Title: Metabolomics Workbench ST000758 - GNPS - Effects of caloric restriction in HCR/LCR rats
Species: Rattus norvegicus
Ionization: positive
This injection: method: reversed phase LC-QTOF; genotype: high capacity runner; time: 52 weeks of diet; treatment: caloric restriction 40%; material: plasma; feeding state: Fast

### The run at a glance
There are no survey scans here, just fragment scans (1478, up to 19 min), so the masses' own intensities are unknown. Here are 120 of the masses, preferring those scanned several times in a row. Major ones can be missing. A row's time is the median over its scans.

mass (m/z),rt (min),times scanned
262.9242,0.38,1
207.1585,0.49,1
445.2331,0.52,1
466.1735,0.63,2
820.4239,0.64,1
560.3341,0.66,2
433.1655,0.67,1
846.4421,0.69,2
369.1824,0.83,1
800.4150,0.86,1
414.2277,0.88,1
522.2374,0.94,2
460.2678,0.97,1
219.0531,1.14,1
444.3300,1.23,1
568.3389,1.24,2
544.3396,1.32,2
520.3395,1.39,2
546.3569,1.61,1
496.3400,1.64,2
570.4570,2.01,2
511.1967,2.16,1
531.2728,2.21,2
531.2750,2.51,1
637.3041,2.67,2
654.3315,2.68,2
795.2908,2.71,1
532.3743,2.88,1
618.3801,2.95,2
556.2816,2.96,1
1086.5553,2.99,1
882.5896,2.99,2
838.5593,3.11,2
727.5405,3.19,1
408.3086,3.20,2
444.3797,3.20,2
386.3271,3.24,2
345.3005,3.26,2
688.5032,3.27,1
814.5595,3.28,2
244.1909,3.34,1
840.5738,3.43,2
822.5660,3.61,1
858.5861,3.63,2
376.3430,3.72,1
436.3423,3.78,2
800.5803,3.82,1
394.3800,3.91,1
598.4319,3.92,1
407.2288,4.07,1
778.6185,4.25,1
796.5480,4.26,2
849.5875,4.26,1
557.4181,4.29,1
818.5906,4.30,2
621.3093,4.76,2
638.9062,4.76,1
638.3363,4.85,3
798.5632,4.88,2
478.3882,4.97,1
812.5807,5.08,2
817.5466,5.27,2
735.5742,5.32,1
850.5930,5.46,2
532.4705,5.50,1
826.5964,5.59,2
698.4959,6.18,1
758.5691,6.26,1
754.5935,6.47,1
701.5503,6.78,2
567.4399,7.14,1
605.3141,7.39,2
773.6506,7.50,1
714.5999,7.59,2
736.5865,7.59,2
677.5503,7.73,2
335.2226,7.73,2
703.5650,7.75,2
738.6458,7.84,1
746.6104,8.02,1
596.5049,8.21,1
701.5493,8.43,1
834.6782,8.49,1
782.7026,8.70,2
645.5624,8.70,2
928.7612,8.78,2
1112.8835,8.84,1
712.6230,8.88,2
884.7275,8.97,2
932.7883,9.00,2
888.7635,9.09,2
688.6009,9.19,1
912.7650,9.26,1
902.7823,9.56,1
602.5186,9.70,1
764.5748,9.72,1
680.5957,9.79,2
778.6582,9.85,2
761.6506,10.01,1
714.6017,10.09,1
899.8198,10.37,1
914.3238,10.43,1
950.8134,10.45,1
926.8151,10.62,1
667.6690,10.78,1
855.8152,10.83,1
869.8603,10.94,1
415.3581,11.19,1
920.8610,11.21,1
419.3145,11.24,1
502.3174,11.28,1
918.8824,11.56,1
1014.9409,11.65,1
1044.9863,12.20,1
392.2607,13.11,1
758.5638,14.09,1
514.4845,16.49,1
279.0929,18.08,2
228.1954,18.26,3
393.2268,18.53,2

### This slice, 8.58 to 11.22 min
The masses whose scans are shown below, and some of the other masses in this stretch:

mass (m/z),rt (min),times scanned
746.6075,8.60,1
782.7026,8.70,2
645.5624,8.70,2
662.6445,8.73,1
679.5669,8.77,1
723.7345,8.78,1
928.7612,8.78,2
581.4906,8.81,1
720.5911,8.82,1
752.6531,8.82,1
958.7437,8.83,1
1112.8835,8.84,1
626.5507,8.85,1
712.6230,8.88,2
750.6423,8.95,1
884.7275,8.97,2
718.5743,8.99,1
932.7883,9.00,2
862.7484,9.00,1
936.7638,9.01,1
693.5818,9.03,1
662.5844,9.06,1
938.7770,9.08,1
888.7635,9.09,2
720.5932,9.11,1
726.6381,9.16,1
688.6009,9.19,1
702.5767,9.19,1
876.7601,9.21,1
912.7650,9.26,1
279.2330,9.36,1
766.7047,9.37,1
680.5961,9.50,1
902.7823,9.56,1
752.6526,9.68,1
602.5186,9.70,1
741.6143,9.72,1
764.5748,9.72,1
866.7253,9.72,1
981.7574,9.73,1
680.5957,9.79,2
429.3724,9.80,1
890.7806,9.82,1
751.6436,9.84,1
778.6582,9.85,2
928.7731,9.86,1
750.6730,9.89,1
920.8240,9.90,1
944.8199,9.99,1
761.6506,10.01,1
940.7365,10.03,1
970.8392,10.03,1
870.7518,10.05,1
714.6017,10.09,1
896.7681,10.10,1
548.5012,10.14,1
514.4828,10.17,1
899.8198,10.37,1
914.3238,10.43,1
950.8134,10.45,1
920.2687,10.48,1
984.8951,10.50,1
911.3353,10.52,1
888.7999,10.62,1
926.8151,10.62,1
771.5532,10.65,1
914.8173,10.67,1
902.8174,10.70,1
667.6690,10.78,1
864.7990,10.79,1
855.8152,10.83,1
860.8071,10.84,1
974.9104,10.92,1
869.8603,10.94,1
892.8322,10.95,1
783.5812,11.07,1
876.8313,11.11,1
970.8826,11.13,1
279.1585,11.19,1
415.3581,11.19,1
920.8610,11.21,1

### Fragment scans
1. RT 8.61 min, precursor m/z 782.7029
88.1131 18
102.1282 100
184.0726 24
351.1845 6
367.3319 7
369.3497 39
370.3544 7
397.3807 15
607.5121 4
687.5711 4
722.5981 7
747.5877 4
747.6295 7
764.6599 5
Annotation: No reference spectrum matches. No confident formula. Low-mass fragments fit 102.1282 C6H16N+, 88.1131 C5H14N+.

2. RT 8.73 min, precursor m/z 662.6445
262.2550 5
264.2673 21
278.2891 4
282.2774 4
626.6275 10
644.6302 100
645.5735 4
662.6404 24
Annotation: Composition C43H84NO3+; not identified further. This scan alone may not settle the call.

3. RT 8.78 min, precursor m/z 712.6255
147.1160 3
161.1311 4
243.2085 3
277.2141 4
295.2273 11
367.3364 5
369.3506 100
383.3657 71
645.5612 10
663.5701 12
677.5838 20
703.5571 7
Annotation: Ion formula probably C46H82NO4+.
Structure candidates for C46H78O4 [M+NH4]+, most likely first:
  CCCCCCCCC=CCCCCCCCC(=O)OC(=O)OC1CCC2(C)C(=CCC3C2CCC2(C)C(C(C)CCCC(C)C)CCC32)C1 (26%)
  CCCCCC=CC=CC(CCCCCCCC(=O)OC1CCC2(C)C(=CCC3C2CCC2(C)C(C(C)CCC(C)C(C)C)CCC32)C1)OO (in silico) (4%)
  something else (70%)
Fragment ions:
  677.5838: C46H77O3+
  663.5701: C45H75O3+
  645.5612: C45H73O2+
  383.3657: C28H47+
  369.3506: C27H45+
  367.3364: C27H43+
  295.2273: C18H31O3+

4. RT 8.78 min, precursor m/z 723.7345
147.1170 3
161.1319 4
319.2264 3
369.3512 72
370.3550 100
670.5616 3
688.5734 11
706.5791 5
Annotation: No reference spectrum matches. Tentative formulas, best first: C46H95N2O3+, score 0.54. Top candidate: [M+H]+ of C46H94N2O3.

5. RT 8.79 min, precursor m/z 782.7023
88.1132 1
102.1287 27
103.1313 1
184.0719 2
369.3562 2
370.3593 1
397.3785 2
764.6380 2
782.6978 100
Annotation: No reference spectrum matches. No confident formula. Low-mass fragments fit 102.1287 C6H16N+, 88.1132 C5H14N+.

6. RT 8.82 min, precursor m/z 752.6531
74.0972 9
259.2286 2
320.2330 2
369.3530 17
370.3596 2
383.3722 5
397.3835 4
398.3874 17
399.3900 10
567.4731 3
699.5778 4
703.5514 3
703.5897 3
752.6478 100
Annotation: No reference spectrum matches. No confident formula. Low-mass fragments fit 74.0972 C4H12N+.

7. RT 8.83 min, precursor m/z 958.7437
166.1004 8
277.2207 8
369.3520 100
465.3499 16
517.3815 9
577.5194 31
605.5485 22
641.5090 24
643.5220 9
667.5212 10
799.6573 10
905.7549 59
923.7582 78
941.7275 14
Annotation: Ion formula probably C59H101NNaO7+. Another ion of the same compound would help confirm this.
Fragment ions:
  941.7275: C59H98NaO7+
  905.7549: C58H99NO6+•
  667.5212: C42H69NO5+•
  641.5090: C39H70NaO5+

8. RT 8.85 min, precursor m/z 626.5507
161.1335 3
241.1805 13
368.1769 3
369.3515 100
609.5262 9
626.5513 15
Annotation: Level 4: C41H68O3 | [M+NH4]+.
Fragment ions:
  626.5513: precursor
  609.5262: C41H69O3+
  369.3515: C27H45+
  241.1805: C14H25O3+

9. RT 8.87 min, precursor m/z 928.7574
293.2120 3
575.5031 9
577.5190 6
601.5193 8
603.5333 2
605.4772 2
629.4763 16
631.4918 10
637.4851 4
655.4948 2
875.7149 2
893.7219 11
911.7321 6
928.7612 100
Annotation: Composition C55H103NNaO8+; not identified further. Another ion of the same compound would help confirm this.
Fragment ions:
  928.7612: precursor
  911.7321: C55H100NaO8+
  655.4948: C39H68NaO6+
  629.4763: C37H66NaO6+
  293.2120: C18H29O3+

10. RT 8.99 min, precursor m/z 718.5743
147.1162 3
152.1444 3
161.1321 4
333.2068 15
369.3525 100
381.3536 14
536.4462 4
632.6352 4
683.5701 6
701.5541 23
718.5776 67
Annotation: Ion C47H76NO4+, likely [M+NH4]+ of C47H72O4; structure open. Class: Steroids and steroid derivatives.
Structure candidates for C47H72O4 [M+NH4]+, most likely first:
  CCCCC1CCC(c2ccc(OC(=O)CCC(=O)OC3CCC4(C)C(=CCC5C4CCC4(C)C(C(C)CCCC(C)C)CCC54)C3)cc2)CC1 (15%)
  CC(C)CCCC(C)C1CCC2C3CC=C4CC(OC(=O)CCCC=CCC5C=CC(=O)C5=CC=CCCCCCO)CCC4(C)C3CCC12C (in silico) (5%)
  something else (80%)
Fragment ions:
  718.5776: precursor
  701.5541: C47H73O4+
  536.4462: C36H58NO2+
  381.3536: C28H45+
  369.3525: C27H45+
  333.2068: C20H29O4+

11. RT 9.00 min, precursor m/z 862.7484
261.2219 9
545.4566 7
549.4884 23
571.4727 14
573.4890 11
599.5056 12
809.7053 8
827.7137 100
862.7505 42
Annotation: Ion C53H100NO7+, likely [M+NH4]+ of C53H96O7; structure open.
Fragment ions:
  862.7505: precursor
  827.7137: C53H95O6+
  809.7053: C53H93O5+
  573.4890: C37H65O4+
  549.4884: C35H65O4+
  545.4566: C35H61O4+
  261.2219: C18H29O+

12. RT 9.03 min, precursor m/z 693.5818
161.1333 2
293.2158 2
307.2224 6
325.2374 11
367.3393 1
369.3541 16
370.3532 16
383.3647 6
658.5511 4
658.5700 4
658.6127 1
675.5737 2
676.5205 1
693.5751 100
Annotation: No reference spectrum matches. No confident formula. Low-mass fragments fit 161.1333 C12H17+.

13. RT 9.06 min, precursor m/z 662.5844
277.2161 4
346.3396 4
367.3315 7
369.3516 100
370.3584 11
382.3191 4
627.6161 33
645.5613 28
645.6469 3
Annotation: [M+NH4]+ of CE 18:4, C45H72O2 (rule-based lipid annotation). Double-bond position and branching are not determined.
Fragment ions:
  645.5613: C45H73O2+
  370.3584: C27H46+•
  369.3516: C27H45+
  277.2161: C18H29O2+

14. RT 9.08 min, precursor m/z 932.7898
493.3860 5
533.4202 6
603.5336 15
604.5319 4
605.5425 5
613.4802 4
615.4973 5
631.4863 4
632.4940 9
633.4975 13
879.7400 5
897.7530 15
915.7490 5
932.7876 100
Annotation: Ion formula probably C57H106NO8+.
Fragment ions:
  932.7876: precursor
  897.7530: C57H101O7+
  879.7400: C57H99O6+
  633.4975: C38H67NO6+•
  632.4940: C38H66NO6+
  631.4863: C38H65NO6+•
  615.4973: C39H67O5+
  605.5425: C38H71NO4+•
  604.5319: C38H70NO4+
  603.5336: C39H71O4+
  533.4202: C33H57O5+
  493.3860: C37H49+

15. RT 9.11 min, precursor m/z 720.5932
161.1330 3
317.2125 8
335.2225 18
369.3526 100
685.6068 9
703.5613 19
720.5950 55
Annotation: Tentatively CCCCCC(O)C=CC1C(=O)C=CC1CC=CCCCC(=O)OC1CCC2(C)C(=CCC3C2CCC2(C)C(C(C)CCCC(C)C)CCC32)C1 (C47H74O4, [M+NH4]+).
Structure candidates for C47H74O4 [M+NH4]+, most likely first:
  CCCCCC(O)C=CC1C(=O)C=CC1CC=CCCCC(=O)OC1CCC2(C)C(=CCC3C2CCC2(C)C(C(C)CCCC(C)C)CCC32)C1 (61%)
  something else (39%)
Fragment ions:
  720.5950: precursor
  369.3526: C27H45+
  335.2225: C20H31O4+
  317.2125: C20H29O3+

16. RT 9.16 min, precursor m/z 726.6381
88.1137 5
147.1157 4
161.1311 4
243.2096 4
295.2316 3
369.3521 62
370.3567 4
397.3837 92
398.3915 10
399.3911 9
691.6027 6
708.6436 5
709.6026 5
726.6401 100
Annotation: Ion formula probably C47H84NO4+.
Structure candidates for C47H80O4 [M+NH4]+, most likely first:
  CCCCCC=CC=CC(CCCCCCCC(=O)OC1CCC2(C)C(=CCC3C2CCC2(C)C(C(C)CCC(CC)C(C)C)CCC32)C1)OO (in silico) (11%)
  something else (89%)
Fragment ions:
  726.6401: precursor
  691.6027: C47H79O3+
  398.3915: C29H50+•
  397.3837: C29H49+
  369.3521: C27H45+
  243.2096: C18H27+

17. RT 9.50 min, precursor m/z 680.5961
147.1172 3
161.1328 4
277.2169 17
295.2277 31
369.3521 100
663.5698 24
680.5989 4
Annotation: Ion C45H78NO3+, likely [M+NH4]+ of C45H74O3; structure open. Class: Steroids and steroid derivatives.
Structure candidates for C45H74O3 [M+NH4]+, most likely first:
  CCCCCc1oc(CCCCCCC(=O)OC2CCC3(C)C(=CCC4C3CCC3(C)C(C(C)CCCC(C)C)CCC43)C2)c(C)c1C (14%)
  CCCc1oc(CCCCCCCCC(=O)OC2CCC3(C)C(=CCC4C3CCC3(C)C(C(C)CCCC(C)C)CCC43)C2)c(C)c1C (10%)
  something else (76%)
Fragment ions:
  680.5989: precursor
  663.5698: C45H75O3+
  369.3521: C27H45+
  295.2277: C18H31O3+
  277.2169: C18H29O2+

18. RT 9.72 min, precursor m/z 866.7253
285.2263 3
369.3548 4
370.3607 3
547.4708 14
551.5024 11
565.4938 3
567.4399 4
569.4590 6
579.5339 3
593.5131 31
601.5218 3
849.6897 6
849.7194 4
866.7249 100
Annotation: Ion C55H96NO6+, likely [M+NH4]+ of C55H92O6; structure open. This scan alone may not settle the call.
Fragment ions:
  866.7249: precursor
  849.7194: C55H95NO5+•
  601.5218: C39H69O4+
  593.5131: C37H69O5+
  579.5339: C37H71O4+
  569.4590: C37H61O4+
  567.4399: C37H59O4+
  551.5024: C35H67O4+
  547.4708: C35H63O4+
  369.3548: C27H45+

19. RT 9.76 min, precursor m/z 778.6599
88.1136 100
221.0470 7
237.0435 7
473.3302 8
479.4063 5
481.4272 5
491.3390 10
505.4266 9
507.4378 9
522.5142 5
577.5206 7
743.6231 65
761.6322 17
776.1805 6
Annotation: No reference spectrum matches. No confident formula. Mass differences fit NH3 to 761.6322, H2O + NH3 to 743.6231.

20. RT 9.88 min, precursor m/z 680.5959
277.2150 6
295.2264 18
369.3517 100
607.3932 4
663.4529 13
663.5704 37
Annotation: Ion C45H78NO3+, likely [M+NH4]+ of C45H74O3; structure open.
Structure candidates for C45H74O3 [M+NH4]+, most likely first:
  CCCCCc1oc(CCCCCCC(=O)OC2CCC3(C)C(=CCC4C3CCC3(C)C(C(C)CCCC(C)C)CCC43)C2)c(C)c1C (14%)
  CCCc1oc(CCCCCCCCC(=O)OC2CCC3(C)C(=CCC4C3CCC3(C)C(C(C)CCCC(C)C)CCC43)C2)c(C)c1C (10%)
  something else (76%)
Fragment ions:
  663.5704: C45H75O3+
  369.3517: C27H45+
  295.2264: C18H31O3+
  277.2150: C18H29O2+

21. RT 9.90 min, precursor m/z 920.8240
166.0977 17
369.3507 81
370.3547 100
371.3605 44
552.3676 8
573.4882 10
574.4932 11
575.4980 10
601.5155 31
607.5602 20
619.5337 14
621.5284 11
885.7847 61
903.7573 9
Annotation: Ion formula probably C57H110NO7+. This scan alone may not settle the call.

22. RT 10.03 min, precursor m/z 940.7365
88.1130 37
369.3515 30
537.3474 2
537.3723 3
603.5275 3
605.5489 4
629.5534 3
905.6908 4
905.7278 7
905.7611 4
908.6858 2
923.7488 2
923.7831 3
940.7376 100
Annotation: Ion formula probably C61H98NO6+.
Fragment ions:
  940.7376: precursor
  905.7278: C61H95NO4+•
  629.5534: C41H73O4+
  605.5489: C39H73O4+
  537.3723: C38H49O2+
  369.3515: C27H45+

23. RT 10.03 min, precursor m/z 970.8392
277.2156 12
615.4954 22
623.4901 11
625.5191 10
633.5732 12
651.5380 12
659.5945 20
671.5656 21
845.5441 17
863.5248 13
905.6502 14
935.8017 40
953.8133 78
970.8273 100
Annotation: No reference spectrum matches. No confident formula. Mass differences fit NH3 to 953.8133, H2O + NH3 to 935.8017.

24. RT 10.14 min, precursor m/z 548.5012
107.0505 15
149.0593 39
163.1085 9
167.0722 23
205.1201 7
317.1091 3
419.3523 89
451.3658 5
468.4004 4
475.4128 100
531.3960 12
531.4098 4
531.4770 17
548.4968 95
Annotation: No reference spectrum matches. No confident formula. Mass differences fit NH3 to 531.4770. Low-mass fragments fit 107.0505 C7H7O+.

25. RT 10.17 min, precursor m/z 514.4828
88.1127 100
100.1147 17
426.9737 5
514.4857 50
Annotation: Ion formula probably C31H64NO4+.

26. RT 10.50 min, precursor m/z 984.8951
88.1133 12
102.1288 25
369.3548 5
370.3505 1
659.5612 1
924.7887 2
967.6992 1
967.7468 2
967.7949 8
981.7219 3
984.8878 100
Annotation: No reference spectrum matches. No confident formula. Low-mass fragments fit 102.1288 C6H16N+, 88.1133 C5H14N+.

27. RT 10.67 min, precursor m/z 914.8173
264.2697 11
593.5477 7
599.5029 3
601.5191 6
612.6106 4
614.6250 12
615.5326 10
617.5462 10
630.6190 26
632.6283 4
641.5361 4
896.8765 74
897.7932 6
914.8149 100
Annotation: Composition C58H108NO6+; not identified further.

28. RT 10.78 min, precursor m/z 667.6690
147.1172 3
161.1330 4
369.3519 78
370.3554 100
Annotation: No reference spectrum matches. Tentative formulas, best first: C42H87N2O3+, score 0.17.

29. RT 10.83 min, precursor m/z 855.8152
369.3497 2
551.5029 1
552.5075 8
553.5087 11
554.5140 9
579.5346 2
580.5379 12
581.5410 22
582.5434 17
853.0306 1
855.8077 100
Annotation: Ion formula probably C52H107N2O6+. Another ion of the same compound would help confirm this.
Fragment ions:
  855.8077: precursor
  582.5434: C36H72NO4+
  554.5140: C34H68NO4+
  369.3497: C22H45N2O2+

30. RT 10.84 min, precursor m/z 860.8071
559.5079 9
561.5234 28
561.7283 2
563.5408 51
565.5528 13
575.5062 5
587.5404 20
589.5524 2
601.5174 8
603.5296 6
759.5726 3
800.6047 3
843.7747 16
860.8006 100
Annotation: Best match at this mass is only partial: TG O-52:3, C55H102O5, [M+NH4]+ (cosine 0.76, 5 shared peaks). No confident formula.

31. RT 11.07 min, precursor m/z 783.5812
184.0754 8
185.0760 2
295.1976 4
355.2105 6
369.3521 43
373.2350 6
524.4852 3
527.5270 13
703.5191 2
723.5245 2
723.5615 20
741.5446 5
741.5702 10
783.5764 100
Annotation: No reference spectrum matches. No confident formula. Mass differences fit C2H2O to 741.5702, C2H4O2 to 723.5615.

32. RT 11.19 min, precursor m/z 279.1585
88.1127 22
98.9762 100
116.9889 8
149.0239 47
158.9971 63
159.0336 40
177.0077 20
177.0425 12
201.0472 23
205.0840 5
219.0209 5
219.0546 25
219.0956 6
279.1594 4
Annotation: Reads as calcium adduct ion (CaC10H27N2O4+).

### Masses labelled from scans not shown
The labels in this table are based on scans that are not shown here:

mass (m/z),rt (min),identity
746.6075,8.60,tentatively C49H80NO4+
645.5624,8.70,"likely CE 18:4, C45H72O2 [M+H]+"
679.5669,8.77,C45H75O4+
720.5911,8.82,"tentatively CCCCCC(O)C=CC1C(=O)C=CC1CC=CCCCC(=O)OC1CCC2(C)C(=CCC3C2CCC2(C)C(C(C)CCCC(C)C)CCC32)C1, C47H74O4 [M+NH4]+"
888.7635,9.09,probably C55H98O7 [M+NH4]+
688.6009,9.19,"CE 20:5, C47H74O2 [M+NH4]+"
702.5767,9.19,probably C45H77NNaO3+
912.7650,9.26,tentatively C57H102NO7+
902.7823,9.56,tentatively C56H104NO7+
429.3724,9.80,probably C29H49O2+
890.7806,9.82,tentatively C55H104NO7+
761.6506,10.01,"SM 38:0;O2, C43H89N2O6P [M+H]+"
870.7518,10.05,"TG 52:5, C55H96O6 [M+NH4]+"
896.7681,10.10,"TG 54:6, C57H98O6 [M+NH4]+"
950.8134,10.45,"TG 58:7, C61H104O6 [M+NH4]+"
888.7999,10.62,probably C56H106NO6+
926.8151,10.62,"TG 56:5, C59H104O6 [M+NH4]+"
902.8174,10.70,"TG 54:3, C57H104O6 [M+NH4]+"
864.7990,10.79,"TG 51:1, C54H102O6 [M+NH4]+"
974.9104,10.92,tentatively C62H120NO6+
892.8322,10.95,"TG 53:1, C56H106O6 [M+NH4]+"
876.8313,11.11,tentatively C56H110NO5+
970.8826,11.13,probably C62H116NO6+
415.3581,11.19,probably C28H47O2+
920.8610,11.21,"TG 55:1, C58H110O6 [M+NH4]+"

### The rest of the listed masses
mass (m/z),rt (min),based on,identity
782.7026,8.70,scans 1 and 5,unassigned
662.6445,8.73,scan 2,probably C43H84NO3+
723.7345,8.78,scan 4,unassigned
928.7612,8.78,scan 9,probably C55H103NNaO8+
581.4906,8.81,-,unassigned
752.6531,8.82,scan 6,unassigned
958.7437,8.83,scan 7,tentatively C59H101NNaO7+
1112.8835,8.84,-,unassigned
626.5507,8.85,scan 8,probably C41H68O3 [M+NH4]+
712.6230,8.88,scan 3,tentatively C46H82NO4+
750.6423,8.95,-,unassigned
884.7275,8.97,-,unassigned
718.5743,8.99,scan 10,probably C47H72O4 [M+NH4]+
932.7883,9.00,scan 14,tentatively C57H106NO8+
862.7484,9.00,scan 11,probably C53H96O7 [M+NH4]+
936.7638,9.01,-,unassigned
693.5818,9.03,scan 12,unassigned
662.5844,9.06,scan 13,"CE 18:4, C45H72O2 [M+NH4]+"
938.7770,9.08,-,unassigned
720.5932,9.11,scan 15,"tentatively CCCCCC(O)C=CC1C(=O)C=CC1CC=CCCCC(=O)OC1CCC2(C)C(=CCC3C2CCC2(C)C(C(C)CCCC(C)C)CCC32)C1, C47H74O4 [M+NH4]+"
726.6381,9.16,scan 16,tentatively C47H84NO4+
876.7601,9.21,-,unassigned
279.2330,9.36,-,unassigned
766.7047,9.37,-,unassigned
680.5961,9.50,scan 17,probably C45H74O3 [M+NH4]+
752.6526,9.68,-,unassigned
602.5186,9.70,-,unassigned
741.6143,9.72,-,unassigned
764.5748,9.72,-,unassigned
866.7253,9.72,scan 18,probably C55H92O6 [M+NH4]+
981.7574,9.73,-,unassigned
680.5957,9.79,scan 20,probably C45H74O3 [M+NH4]+
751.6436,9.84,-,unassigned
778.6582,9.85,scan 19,unassigned
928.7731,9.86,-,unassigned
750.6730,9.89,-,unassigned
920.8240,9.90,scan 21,tentatively C57H110NO7+
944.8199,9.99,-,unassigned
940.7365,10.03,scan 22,tentatively C61H98NO6+
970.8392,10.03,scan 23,unassigned
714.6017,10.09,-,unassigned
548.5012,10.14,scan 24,unassigned
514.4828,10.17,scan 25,tentatively C31H64NO4+
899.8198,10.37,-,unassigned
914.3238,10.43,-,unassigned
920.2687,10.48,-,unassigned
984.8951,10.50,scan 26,unassigned
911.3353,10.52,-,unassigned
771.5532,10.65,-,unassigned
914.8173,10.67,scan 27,probably C58H108NO6+
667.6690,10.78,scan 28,unassigned
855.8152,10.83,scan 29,tentatively C52H107N2O6+
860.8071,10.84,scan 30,unassigned
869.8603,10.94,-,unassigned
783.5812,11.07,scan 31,unassigned
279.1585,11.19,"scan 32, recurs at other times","probably a calcium adduct ion (perhaps background, or a peak's tail)"